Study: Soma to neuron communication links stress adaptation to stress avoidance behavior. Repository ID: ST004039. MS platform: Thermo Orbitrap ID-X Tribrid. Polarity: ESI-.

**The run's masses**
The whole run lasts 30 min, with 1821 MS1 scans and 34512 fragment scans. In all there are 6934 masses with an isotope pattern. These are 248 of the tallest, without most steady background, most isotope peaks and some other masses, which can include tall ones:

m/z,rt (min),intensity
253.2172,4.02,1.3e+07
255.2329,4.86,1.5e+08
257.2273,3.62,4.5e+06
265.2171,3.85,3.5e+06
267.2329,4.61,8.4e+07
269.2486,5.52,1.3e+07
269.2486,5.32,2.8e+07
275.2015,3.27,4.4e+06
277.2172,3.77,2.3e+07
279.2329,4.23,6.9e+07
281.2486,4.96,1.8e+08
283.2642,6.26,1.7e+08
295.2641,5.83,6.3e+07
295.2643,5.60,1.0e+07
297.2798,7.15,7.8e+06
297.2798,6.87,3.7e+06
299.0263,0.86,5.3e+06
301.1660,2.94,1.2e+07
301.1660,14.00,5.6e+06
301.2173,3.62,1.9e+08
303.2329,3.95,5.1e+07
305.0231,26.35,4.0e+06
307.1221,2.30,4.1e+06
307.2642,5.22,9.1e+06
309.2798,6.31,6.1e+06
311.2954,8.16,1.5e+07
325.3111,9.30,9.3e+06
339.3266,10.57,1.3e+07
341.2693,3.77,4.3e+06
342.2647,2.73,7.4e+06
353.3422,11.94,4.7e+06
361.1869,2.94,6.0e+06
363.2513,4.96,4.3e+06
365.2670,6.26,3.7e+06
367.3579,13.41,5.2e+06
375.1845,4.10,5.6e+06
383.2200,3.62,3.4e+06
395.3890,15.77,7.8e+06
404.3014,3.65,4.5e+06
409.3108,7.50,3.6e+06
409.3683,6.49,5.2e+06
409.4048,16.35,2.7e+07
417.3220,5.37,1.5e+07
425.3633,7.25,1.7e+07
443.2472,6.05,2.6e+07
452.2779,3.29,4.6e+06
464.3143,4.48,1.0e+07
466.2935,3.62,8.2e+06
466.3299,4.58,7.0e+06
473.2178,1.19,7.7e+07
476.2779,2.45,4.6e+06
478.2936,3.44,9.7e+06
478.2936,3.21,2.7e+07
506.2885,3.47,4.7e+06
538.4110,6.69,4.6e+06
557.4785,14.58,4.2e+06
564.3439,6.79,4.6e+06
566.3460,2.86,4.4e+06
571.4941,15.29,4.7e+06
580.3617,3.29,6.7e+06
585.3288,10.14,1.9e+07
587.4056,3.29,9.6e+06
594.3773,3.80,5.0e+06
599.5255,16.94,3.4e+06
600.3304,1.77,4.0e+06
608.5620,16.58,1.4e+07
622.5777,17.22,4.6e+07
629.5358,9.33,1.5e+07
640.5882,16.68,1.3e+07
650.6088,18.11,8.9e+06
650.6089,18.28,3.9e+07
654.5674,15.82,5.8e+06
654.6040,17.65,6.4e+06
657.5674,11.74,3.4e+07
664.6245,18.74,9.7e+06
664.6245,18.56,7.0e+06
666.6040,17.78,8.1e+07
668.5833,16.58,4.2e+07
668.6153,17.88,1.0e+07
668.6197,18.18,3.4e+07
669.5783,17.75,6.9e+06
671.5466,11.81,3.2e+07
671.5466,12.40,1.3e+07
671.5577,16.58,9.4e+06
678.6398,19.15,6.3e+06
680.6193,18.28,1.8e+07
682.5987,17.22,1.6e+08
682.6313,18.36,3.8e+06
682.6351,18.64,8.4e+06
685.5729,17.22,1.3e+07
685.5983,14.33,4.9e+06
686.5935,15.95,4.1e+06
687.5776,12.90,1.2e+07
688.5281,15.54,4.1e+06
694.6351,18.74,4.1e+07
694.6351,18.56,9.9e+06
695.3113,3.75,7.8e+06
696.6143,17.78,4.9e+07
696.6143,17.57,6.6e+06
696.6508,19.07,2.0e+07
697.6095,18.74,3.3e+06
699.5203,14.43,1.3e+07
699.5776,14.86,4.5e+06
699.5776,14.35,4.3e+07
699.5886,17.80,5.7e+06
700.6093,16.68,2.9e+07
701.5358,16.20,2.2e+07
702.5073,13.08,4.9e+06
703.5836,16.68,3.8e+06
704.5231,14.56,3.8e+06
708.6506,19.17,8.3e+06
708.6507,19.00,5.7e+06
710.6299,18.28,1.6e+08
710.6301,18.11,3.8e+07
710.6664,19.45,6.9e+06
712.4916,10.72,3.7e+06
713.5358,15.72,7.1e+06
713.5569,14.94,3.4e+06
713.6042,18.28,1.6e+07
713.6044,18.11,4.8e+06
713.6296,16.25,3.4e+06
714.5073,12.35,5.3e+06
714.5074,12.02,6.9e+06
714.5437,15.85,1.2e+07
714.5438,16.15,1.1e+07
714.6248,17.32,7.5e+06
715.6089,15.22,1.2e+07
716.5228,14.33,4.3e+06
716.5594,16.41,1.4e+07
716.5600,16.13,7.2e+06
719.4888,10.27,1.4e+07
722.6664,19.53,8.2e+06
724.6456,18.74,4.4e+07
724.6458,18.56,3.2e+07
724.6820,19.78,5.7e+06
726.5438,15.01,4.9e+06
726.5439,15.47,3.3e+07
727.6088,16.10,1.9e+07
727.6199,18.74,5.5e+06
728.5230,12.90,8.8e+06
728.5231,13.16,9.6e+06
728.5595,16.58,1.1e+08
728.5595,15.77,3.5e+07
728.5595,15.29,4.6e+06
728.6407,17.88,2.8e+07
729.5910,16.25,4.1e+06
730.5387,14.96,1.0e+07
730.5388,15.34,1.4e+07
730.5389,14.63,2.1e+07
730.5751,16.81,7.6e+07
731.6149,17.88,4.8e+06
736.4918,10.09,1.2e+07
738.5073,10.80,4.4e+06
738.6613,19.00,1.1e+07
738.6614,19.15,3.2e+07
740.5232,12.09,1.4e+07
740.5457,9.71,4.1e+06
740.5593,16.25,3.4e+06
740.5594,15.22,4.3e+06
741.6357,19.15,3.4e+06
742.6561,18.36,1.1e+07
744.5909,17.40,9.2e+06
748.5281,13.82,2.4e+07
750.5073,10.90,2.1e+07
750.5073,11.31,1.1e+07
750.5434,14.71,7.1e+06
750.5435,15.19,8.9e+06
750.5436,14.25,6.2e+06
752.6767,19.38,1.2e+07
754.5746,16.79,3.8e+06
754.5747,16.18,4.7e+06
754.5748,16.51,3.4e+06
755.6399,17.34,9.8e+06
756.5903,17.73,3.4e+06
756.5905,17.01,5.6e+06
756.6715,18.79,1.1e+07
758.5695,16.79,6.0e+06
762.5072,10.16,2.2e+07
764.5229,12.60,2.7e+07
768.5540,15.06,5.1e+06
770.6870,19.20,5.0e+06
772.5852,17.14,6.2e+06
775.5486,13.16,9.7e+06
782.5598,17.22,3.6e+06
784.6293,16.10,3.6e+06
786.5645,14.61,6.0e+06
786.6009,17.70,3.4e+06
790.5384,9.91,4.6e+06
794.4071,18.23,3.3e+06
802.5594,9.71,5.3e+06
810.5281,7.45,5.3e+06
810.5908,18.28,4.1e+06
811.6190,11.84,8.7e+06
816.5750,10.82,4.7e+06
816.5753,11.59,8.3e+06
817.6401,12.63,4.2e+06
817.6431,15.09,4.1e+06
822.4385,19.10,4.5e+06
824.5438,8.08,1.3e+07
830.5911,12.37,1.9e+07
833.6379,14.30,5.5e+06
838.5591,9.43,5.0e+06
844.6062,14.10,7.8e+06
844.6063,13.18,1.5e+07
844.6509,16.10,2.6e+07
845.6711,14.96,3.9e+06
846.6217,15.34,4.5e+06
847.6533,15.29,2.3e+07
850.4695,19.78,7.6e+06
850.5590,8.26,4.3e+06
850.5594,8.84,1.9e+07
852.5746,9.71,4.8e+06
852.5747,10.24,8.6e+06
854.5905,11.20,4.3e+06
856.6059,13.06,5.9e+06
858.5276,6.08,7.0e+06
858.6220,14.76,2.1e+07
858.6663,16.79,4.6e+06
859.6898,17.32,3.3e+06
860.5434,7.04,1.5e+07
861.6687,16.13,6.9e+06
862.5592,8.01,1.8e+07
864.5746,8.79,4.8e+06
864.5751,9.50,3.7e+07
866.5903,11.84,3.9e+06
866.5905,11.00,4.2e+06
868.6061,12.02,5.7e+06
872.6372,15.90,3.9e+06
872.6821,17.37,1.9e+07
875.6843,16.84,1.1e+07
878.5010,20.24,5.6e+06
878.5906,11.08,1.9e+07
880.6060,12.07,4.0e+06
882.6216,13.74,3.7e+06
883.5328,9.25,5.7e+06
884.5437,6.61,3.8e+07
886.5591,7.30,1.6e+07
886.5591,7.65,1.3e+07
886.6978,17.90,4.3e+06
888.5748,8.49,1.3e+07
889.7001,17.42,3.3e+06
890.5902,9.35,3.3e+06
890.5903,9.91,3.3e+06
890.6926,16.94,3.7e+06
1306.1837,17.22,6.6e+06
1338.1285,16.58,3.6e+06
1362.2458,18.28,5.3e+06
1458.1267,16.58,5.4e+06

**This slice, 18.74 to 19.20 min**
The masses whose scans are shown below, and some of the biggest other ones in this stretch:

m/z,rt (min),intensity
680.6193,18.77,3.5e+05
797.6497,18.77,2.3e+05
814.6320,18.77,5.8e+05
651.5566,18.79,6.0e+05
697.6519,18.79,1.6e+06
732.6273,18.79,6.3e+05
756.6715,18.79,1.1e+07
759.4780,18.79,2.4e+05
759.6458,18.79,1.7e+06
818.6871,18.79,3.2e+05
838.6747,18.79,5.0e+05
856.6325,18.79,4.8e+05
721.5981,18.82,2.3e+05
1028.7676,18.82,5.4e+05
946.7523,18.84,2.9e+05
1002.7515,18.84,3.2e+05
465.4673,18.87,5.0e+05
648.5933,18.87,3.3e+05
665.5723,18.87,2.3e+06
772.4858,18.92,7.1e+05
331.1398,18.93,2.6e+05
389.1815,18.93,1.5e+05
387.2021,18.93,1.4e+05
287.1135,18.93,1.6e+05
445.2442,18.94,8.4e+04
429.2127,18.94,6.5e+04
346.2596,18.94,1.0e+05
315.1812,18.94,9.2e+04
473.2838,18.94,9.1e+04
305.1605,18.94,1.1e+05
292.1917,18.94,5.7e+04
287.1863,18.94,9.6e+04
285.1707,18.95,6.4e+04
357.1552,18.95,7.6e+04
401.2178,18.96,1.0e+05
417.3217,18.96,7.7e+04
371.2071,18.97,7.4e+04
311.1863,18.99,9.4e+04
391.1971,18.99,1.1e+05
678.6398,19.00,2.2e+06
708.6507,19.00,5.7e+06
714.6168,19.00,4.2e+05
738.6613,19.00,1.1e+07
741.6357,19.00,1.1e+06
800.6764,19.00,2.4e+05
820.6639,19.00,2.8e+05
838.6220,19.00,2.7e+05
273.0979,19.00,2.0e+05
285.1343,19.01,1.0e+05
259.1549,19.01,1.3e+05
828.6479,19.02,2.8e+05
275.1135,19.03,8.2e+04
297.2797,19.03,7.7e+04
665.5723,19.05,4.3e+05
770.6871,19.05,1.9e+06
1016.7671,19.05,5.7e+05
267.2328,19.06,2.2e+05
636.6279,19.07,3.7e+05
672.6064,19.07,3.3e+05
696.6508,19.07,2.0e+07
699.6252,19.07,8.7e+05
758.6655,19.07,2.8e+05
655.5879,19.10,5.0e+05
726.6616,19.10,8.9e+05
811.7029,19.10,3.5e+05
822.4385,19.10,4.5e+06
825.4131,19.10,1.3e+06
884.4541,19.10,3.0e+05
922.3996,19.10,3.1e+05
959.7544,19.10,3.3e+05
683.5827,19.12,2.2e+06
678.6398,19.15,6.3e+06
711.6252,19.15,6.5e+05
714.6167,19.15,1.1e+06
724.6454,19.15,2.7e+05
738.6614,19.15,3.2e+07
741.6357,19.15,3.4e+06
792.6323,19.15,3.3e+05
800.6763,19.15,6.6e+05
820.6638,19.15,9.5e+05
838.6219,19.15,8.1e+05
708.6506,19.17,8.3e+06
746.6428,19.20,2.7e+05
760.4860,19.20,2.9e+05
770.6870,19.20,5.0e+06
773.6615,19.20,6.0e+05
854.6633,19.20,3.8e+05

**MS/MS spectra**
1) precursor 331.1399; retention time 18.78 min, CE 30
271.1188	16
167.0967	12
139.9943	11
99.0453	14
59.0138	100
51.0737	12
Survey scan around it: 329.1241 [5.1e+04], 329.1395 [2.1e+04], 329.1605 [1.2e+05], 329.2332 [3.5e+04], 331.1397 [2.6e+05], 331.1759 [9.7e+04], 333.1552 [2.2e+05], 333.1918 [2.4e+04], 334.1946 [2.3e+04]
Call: The ion is C15H23O8-.
Peak assignments:
  m/z 59.0138 C2H3O2-
  m/z 99.0453 C5H7O2-
  m/z 271.1188 C13H19O6-

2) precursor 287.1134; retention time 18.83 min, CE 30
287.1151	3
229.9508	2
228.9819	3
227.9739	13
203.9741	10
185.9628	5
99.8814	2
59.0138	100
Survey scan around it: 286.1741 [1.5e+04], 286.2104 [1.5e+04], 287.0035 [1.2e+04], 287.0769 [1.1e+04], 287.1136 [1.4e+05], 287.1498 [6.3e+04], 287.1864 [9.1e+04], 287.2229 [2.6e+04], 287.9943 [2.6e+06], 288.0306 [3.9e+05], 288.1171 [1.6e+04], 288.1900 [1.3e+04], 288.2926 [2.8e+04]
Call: Formula candidates: C13H19O7-, score 0.49. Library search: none. The spectrum may be mixed.

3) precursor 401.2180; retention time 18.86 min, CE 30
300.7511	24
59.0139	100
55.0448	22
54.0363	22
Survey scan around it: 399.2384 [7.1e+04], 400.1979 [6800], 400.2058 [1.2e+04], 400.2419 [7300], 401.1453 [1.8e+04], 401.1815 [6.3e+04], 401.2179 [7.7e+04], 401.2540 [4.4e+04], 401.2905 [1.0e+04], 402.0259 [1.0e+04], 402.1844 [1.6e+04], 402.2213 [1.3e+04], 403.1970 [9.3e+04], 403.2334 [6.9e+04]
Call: Ion formula probably C20H33O8-. The spectrum may be mixed.
Peak assignments:
  m/z 59.0139 C2H3O2-

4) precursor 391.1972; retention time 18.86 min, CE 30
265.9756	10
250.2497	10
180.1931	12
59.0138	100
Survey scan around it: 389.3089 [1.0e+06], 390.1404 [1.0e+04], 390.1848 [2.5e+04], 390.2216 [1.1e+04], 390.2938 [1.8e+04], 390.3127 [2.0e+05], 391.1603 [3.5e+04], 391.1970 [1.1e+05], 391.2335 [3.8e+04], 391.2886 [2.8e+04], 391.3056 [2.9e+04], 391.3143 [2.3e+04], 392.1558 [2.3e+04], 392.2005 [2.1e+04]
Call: Ion formula probably C18H31O9-. The spectrum may be mixed.
Peak assignments:
  m/z 59.0138 C2H3O2-

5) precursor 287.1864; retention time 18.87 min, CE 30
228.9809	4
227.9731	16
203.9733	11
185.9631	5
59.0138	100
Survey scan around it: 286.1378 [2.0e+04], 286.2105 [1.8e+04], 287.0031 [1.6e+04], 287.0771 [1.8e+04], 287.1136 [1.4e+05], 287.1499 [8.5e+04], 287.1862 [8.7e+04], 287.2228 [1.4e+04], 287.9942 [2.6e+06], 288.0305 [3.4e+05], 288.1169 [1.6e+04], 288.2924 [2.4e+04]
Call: Ion formula probably C15H27O5-. This ion alone may not settle the call. The spectrum may be mixed.
Peak assignments:
  m/z 59.0138 C2H3O2-

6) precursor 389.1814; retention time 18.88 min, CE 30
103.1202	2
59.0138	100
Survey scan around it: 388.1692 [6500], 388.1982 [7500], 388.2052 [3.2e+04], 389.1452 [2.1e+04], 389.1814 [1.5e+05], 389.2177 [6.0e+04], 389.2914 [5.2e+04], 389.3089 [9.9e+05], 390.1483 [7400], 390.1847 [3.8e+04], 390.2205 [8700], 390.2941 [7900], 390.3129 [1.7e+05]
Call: Ion formula probably C18H29O9-. The spectrum may be mixed.
Peak assignments:
  m/z 59.0138 C2H3O2-

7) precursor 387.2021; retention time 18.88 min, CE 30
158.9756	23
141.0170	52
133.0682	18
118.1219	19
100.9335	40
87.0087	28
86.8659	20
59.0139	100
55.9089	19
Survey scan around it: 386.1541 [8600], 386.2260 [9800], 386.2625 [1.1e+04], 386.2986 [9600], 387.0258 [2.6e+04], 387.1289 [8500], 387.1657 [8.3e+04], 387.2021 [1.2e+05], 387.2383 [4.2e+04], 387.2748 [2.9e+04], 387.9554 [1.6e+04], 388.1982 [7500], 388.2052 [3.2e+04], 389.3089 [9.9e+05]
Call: Ion formula probably C19H31O8-. This scan alone may not settle the call. Much of the strong signal is not assigned to this ion. The spectrum may be mixed.

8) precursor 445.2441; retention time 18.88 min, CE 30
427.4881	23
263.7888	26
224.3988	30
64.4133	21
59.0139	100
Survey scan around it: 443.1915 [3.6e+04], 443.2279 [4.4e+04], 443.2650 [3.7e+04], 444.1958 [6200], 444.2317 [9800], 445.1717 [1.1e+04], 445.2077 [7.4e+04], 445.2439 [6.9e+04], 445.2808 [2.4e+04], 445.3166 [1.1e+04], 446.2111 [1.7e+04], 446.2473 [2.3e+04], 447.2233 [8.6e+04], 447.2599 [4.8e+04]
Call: Ion formula probably C22H37O9-. This scan alone may not settle the call. The spectrum may be mixed.
Peak assignments:
  m/z 59.0139 C2H3O2-

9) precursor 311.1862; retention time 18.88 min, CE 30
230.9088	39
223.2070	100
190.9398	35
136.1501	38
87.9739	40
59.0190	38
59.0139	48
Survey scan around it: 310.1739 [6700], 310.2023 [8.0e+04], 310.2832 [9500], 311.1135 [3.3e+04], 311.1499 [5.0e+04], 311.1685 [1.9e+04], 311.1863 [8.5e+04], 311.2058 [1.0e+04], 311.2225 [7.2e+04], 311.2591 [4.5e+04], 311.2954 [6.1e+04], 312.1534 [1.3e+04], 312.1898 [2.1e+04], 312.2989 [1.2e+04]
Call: Ion formula probably C17H27O5-. The spectrum may be mixed.

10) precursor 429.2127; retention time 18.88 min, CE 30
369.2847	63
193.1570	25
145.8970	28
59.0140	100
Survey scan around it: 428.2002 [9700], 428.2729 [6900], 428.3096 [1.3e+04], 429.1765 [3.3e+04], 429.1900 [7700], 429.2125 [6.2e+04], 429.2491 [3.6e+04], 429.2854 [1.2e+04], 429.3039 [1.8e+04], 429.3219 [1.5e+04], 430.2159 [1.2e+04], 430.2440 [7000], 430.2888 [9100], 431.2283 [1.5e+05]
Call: Ion formula probably C21H33O9-. This scan alone may not settle the call. Much of the strong signal is not assigned to this ion. The spectrum may be mixed.

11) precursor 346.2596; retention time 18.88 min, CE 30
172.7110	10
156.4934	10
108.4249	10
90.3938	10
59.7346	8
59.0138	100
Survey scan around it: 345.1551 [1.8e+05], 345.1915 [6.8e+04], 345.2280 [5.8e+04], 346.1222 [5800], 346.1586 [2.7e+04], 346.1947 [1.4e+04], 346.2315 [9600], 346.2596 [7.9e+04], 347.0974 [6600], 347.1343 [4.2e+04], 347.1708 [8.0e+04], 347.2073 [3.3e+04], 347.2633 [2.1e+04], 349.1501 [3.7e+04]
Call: The ion is C18H36NO5-. This scan alone may not settle the call.
Peak assignments:
  m/z 59.0138 C2H3O2-

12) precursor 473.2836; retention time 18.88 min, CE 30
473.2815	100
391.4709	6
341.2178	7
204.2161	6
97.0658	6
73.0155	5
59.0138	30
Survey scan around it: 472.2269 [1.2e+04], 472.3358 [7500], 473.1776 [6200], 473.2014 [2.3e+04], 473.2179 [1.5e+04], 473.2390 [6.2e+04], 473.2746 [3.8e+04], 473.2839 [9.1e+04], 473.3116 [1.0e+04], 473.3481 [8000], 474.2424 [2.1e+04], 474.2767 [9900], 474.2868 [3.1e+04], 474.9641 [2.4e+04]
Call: No confident formula. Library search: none. The spectrum may be mixed.

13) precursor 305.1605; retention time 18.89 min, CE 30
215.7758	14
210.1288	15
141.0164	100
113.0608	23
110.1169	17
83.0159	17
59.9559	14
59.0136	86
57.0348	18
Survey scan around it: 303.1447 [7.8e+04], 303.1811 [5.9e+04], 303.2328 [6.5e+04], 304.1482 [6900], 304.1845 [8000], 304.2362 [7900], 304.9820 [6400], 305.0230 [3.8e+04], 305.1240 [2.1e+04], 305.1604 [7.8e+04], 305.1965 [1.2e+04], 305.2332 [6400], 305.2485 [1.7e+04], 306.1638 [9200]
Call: The ion is C14H25O7-. This ion alone may not settle the call. Much of the strong signal is not assigned to this ion. The spectrum may be mixed.

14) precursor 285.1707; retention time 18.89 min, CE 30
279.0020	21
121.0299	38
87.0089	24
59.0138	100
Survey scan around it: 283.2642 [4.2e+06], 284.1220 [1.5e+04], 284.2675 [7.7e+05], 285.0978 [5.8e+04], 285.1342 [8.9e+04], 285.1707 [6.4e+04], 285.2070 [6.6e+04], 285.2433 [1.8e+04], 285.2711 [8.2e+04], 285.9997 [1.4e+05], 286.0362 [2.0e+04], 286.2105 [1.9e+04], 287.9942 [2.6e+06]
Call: Ion formula probably C15H25O5-. The spectrum may be mixed.
Peak assignments:
  m/z 59.0138 C2H3O2-
  m/z 87.0089 C3H3O3-
  m/z 121.0299 C7H5O2-

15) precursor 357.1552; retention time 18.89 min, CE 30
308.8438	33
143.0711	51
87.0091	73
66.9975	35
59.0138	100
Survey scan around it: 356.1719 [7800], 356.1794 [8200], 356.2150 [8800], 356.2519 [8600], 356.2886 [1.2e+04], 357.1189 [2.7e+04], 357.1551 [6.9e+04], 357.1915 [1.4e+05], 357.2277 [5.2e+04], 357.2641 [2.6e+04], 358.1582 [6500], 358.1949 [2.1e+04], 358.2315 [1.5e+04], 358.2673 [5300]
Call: Ion formula probably C17H25O8-. The spectrum may be mixed.
Peak assignments:
  m/z 59.0138 C2H3O2-
  m/z 87.0091 C3H3O3-
  m/z 143.0711 C7H11O3-

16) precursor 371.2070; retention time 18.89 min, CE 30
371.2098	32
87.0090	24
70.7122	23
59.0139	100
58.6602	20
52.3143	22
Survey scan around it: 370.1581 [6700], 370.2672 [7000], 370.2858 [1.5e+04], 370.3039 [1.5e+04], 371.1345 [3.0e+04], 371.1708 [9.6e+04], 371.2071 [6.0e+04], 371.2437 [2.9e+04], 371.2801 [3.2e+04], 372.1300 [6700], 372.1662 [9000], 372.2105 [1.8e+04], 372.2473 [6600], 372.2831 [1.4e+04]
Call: Ion formula probably C19H31O7-. The spectrum may be mixed.
Peak assignments:
  m/z 59.0139 C2H3O2-
  m/z 87.0090 C3H3O3-
  m/z 371.2098 precursor

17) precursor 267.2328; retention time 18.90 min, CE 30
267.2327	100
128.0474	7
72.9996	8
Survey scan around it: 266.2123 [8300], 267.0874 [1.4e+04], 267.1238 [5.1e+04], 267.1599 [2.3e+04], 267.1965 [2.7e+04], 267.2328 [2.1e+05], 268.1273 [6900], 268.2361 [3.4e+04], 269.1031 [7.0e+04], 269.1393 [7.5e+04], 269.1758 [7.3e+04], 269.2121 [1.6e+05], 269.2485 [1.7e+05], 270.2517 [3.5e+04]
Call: The ion is C17H31O2-. This scan alone may not settle the call.

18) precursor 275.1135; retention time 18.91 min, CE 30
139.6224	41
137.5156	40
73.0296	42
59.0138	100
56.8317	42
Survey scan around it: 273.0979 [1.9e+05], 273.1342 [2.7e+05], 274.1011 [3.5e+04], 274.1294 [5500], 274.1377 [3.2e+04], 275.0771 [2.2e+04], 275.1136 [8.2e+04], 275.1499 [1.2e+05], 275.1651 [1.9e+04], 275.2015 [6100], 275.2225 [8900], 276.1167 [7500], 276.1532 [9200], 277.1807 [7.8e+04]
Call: The ion is C12H19O7-. The spectrum may be mixed.
Peak assignments:
  m/z 59.0138 C2H3O2-
  m/z 73.0296 C3H5O2-

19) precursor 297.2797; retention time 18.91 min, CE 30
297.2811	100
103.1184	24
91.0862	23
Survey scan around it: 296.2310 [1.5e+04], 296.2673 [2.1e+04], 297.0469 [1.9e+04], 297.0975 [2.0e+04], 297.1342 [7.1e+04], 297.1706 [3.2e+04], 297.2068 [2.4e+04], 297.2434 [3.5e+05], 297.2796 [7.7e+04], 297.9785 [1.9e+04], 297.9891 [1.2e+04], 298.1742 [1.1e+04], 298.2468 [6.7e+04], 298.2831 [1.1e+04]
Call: The ion is C19H37O2-. This scan alone may not settle the call. The spectrum may be mixed.

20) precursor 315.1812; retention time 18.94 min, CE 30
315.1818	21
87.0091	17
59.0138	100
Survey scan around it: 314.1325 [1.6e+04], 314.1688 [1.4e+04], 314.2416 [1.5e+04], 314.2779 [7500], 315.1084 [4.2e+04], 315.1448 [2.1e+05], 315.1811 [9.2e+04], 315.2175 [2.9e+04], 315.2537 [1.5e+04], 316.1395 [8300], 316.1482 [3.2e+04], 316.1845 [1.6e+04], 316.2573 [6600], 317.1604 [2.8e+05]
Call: The ion is C16H27O6-.
Peak assignments:
  m/z 59.0138 C2H3O2-
  m/z 87.0091 C3H3O3-
  m/z 315.1818 precursor

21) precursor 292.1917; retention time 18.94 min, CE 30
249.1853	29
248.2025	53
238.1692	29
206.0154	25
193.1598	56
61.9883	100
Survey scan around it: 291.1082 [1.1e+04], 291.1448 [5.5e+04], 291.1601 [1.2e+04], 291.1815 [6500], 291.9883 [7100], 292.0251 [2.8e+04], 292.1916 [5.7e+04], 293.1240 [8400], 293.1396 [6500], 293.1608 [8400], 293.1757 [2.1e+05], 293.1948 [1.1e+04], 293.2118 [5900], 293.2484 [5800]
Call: Ion formula probably C17H26NO3-.
Peak assignments:
  m/z 193.1598 C13H21O-
  m/z 248.2025 C16H26NO-
  m/z 249.1853 C16H25O2-

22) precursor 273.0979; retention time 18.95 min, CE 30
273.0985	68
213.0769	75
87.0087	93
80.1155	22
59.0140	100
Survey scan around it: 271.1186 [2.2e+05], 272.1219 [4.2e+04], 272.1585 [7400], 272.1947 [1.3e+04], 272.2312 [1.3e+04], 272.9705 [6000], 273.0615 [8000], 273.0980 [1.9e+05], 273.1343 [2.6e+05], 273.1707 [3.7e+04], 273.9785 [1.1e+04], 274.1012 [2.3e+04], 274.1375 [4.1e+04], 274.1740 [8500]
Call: The ion is C12H17O7-.
Peak assignments:
  m/z 59.0140 C2H3O2-
  m/z 87.0087 C3H3O3-
  m/z 213.0769 C10H13O5-
  m/z 273.0985 precursor

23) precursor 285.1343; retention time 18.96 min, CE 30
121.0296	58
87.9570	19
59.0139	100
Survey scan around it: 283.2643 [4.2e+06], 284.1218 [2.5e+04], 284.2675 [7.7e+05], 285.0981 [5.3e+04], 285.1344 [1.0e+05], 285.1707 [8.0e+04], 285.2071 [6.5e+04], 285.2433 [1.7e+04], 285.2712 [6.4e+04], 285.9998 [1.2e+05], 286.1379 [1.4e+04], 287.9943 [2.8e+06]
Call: The ion is C14H21O6-.
Peak assignments:
  m/z 59.0139 C2H3O2-
  m/z 121.0296 C7H5O2-

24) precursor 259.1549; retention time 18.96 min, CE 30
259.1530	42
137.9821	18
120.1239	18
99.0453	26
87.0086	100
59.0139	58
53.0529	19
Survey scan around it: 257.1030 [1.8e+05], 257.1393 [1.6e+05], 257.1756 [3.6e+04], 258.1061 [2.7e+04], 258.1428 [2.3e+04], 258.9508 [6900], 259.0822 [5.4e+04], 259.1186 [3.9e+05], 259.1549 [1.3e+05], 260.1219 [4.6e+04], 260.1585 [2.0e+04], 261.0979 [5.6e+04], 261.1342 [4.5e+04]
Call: The ion is C13H23O5-.
Peak assignments:
  m/z 59.0139 C2H3O2-
  m/z 87.0086 C3H3O3-
  m/z 99.0453 C5H7O2-
  m/z 259.1530 precursor

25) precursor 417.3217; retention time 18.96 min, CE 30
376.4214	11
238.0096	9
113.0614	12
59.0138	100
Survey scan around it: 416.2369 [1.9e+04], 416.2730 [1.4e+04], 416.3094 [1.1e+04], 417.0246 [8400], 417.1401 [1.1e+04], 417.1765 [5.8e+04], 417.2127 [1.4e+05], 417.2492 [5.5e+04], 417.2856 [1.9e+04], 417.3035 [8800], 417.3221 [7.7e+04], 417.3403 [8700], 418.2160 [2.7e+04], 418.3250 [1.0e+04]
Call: The ion is C23H45O6-.
Peak assignments:
  m/z 59.0138 C2H3O2-
  m/z 113.0614 C6H9O2-

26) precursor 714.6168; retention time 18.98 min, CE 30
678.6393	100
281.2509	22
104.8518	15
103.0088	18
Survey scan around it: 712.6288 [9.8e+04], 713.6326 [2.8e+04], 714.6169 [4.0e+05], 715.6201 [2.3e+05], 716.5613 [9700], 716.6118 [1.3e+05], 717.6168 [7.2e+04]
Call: The ion is C43H85ClNO4-. This ion alone may not settle the call.
Peak assignments:
  m/z 678.6393 C43H84NO4-

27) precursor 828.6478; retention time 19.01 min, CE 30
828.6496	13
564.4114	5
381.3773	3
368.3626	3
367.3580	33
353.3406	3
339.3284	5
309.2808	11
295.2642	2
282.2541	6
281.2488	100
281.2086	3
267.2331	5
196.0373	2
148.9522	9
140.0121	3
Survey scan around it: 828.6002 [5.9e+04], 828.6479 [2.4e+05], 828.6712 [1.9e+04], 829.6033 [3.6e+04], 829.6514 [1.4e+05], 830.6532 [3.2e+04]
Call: Fragments are those of a phosphatidylethanolamine. Mass fits PE 18:1_24:0, C47H92NO8P, as [M-H]-.
Peak assignments:
  m/z 267.2331 C17H31O2-
  m/z 281.2488 C18H33O2-
  m/z 309.2808 C20H37O2-
  m/z 367.3580 C24H47O2-
  m/z 828.6496 precursor

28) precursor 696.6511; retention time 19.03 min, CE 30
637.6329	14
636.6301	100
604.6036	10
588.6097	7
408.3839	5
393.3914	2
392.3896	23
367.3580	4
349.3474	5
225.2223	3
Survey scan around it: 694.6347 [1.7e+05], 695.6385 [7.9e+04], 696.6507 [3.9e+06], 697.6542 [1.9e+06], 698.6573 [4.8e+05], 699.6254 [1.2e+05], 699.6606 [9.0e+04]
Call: The ion is C43H86NO5-. Class: Sphingolipids.
Peak assignments:
  m/z 349.3474 C24H45O-
  m/z 367.3580 C24H47O2-
  m/z 392.3896 C26H50NO-
  m/z 408.3839 C26H50NO2-
  m/z 588.6097 C40H78NO-
  m/z 604.6036 C40H78NO2-
  m/z 636.6301 C41H82NO3-

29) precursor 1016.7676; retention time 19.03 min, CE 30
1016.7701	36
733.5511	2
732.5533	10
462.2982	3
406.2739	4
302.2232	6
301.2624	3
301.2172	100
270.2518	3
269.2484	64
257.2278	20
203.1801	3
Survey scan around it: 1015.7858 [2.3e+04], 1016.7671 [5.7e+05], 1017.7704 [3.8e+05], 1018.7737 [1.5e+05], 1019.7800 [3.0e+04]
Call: C60H107NO9P-; most likely C60H108NO9P as [M-H]-. No structure assigned. Class: Glycerophospholipids.
Peak assignments:
  m/z 257.2278 C19H29-
  m/z 269.2484 C17H33O2-
  m/z 301.2172 C20H29O2-
  m/z 732.5533 C40H79NO8P-
  m/z 1016.7701 precursor
Structure candidates for C60H108NO9P [M-H]-, most likely first:
  50% CCC=CCC=CCC=CCC=CCC=CCCCC(=O)OC(COC(=O)CCCCCCCCCCCCCCCC)COP(=O)(O)OCCNC(=O)CCCCCCCCCCCCCCCCC
  15% CCC=CCC=CCC=CCC=CCC=CCCCC(=O)OCC(COP(=O)(O)OCCNC(=O)CCCCCCCCCCCCCCCCC)OC(=O)CCCCCCCCCCCCCCCC
  35% something else

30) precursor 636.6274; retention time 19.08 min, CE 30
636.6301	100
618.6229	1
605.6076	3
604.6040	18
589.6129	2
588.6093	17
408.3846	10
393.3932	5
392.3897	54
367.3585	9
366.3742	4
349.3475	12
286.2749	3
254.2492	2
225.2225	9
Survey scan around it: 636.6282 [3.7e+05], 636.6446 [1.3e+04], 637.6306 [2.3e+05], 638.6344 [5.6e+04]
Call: Elutes with scan 28, and together they fit one molecule, C41H83NO3, as [M+CH3COO]- there and [M-H]- here. The ion is then C41H82NO3-.
Peak assignments:
  m/z 225.2225 C15H29O-
  m/z 286.2749 C17H36NO2-
  m/z 349.3475 C24H45O-
  m/z 366.3742 C24H48NO-
  m/z 367.3585 C24H47O2-
  m/z 392.3897 C26H50NO-
  m/z 408.3846 C26H50NO2-
  m/z 588.6093 C40H78NO-
  m/z 604.6040 C40H78NO2-
  m/z 636.6301 precursor

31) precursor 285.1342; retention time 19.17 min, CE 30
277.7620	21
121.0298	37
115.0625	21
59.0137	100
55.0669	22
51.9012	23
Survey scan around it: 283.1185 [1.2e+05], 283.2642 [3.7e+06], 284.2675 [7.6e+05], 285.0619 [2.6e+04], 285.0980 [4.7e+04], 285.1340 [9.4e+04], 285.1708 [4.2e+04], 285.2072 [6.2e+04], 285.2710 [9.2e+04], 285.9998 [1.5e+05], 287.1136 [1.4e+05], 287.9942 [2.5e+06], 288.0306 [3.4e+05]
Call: Ion formula probably C14H21O6-. The spectrum may be mixed.
Peak assignments:
  m/z 59.0137 C2H3O2-
  m/z 121.0298 C7H5O2-

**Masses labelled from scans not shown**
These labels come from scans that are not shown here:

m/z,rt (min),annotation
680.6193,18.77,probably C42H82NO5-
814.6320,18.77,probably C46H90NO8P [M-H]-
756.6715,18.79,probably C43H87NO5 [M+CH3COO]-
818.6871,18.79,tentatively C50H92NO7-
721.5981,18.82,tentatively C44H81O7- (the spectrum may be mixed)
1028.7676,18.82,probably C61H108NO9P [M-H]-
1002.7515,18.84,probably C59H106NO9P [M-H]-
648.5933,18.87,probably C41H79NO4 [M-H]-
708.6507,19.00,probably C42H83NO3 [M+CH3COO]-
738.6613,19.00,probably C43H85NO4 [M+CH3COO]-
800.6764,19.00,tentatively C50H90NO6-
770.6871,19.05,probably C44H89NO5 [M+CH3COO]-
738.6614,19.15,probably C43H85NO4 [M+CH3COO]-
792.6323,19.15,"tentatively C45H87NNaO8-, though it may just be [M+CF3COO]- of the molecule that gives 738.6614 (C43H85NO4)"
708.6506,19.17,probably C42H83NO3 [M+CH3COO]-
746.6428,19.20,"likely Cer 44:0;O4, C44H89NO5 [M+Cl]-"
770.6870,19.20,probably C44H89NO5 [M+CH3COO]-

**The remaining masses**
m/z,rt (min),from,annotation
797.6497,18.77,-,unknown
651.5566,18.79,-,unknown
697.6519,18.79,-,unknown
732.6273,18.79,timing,probably [M+Cl]- of the molecule that gives 756.6715 (C43H87NO5)
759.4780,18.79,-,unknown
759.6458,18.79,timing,probably [M+NO3]- of the molecule that gives 756.6715 (C43H87NO5)
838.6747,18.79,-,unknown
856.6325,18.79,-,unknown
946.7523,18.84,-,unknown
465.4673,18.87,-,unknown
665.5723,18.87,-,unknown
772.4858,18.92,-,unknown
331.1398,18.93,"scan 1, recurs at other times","C15H23O8- (perhaps background, or a peak's tail)"
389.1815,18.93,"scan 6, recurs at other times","tentatively C18H29O9- (the spectrum may be mixed) (perhaps background, or a peak's tail)"
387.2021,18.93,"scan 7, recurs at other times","tentatively C19H31O8- (the spectrum may be mixed) (perhaps background, or a peak's tail)"
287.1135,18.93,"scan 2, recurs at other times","unknown (perhaps background, or a peak's tail)"
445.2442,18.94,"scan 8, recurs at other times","tentatively C22H37O9- (the spectrum may be mixed) (perhaps background, or a peak's tail)"
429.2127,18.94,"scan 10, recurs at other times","tentatively C21H33O9- (the spectrum may be mixed) (perhaps background, or a peak's tail)"
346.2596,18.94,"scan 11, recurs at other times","probably C18H36NO5- (perhaps background, or a peak's tail)"
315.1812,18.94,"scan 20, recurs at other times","C16H27O6- (perhaps background, or a peak's tail)"
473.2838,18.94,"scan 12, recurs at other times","unknown (perhaps background, or a peak's tail)"
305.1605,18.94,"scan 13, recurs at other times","probably C14H25O7- (the spectrum may be mixed) (perhaps background, or a peak's tail)"
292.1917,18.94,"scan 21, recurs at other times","tentatively C17H26NO3- (perhaps background, or a peak's tail)"
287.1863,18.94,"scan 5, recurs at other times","tentatively C15H27O5- (the spectrum may be mixed) (perhaps background, or a peak's tail)"
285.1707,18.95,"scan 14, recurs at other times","tentatively C15H25O5- (the spectrum may be mixed) (perhaps background, or a peak's tail)"
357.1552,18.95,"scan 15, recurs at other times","tentatively C17H25O8- (the spectrum may be mixed) (perhaps background, or a peak's tail)"
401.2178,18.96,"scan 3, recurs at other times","tentatively C20H33O8- (the spectrum may be mixed) (perhaps background, or a peak's tail)"
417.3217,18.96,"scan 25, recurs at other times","C23H45O6- (perhaps background, or a peak's tail)"
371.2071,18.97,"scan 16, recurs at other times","tentatively C19H31O7- (the spectrum may be mixed) (perhaps background, or a peak's tail)"
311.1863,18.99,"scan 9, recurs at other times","tentatively C17H27O5- (the spectrum may be mixed) (perhaps background, or a peak's tail)"
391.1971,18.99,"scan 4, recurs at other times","tentatively C18H31O9- (the spectrum may be mixed) (perhaps background, or a peak's tail)"
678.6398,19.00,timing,probably [M-H]- of the molecule that gives 738.6613 (C43H85NO4)
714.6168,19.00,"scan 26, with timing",probably [M+Cl]- of the molecule that gives 738.6613 (C43H85NO4)
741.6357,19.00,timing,probably [M+NO3]- of the molecule that gives 738.6613 (C43H85NO4)
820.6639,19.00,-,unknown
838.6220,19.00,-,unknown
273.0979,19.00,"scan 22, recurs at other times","C12H17O7- (perhaps background, or a peak's tail)"
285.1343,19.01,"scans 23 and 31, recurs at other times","C14H21O6- (perhaps background, or a peak's tail)"
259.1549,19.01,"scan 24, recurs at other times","C13H23O5- (perhaps background, or a peak's tail)"
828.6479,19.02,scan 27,"PE 18:1_24:0, C47H92NO8P [M-H]-"
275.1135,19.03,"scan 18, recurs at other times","C12H19O7- (the spectrum may be mixed) (perhaps background, or a peak's tail)"
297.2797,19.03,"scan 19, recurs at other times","probably C19H37O2- (the spectrum may be mixed) (perhaps background, or a peak's tail)"
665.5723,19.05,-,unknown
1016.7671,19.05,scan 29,probably C60H108NO9P [M-H]-
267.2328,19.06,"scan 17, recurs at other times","probably C17H31O2- (perhaps background, or a peak's tail)"
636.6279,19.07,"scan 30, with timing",probably [M-H]- of the molecule that gives 696.6508 (C41H83NO3)
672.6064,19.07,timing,probably [M+Cl]- of the molecule that gives 696.6508 (C41H83NO3)
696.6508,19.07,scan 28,"C43H86NO5-, which with 636.6279, 672.6064 and 699.6252 fits [M+CH3COO]- of C41H83NO3"
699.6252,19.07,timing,probably [M+NO3]- of the molecule that gives 696.6508 (C41H83NO3)
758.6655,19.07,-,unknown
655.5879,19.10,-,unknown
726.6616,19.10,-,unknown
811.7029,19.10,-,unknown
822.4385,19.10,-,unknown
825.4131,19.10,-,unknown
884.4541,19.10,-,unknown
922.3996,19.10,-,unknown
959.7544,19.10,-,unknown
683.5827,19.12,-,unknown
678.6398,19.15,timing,probably [M-H]- of the molecule that gives 738.6614 (C43H85NO4)
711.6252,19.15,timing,probably [M+NO3]- of the molecule that gives 708.6506 (C42H83NO3)
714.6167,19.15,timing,probably [M+Cl]- of the molecule that gives 738.6614 (C43H85NO4)
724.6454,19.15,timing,probably [M+HCOO]- of the molecule that gives 738.6614 (C43H85NO4)
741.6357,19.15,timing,probably [M+NO3]- of the molecule that gives 738.6614 (C43H85NO4)
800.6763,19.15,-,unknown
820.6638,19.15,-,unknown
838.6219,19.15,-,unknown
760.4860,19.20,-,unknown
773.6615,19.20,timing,probably [M+NO3]- of the molecule that gives 746.6428 (likely Cer 44:0;O4)
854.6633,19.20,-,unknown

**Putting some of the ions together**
- At 18.79 min, 3 masses probably come from one molecule, C43H87NO5: 756.6715 [M+CH3COO]-, 732.6273 [M+Cl]- and 759.6458 [M+NO3]-.
- At 19.00 min, 4 masses probably come from one molecule, C43H85NO4: 738.6613 [M+CH3COO]-, 678.6398 [M-H]-, 714.6168 [M+Cl]- and 741.6357 [M+NO3]-.
- At 19.07 min, 4 masses probably come from one molecule, C41H83NO3: 696.6508 [M+CH3COO]-, 636.6279 [M-H]-, 672.6064 [M+Cl]- and 699.6252 [M+NO3]-.
- At 19.15 min, 5 masses probably come from one molecule, C43H85NO4: 738.6614 [M+CH3COO]-, 678.6398 [M-H]-, 724.6454 [M+HCOO]-, 714.6167 [M+Cl]- and 741.6357 [M+NO3]-.
- At 19.17 min, 2 masses probably come from one molecule, C42H83NO3: 708.6506 [M+CH3COO]- and 711.6252 [M+NO3]-.
- At 19.20 min, 2 masses probably come from one molecule, likely Cer 44:0;O4 (C44H89NO5): 746.6428 [M+Cl]- and 773.6615 [M+NO3]-.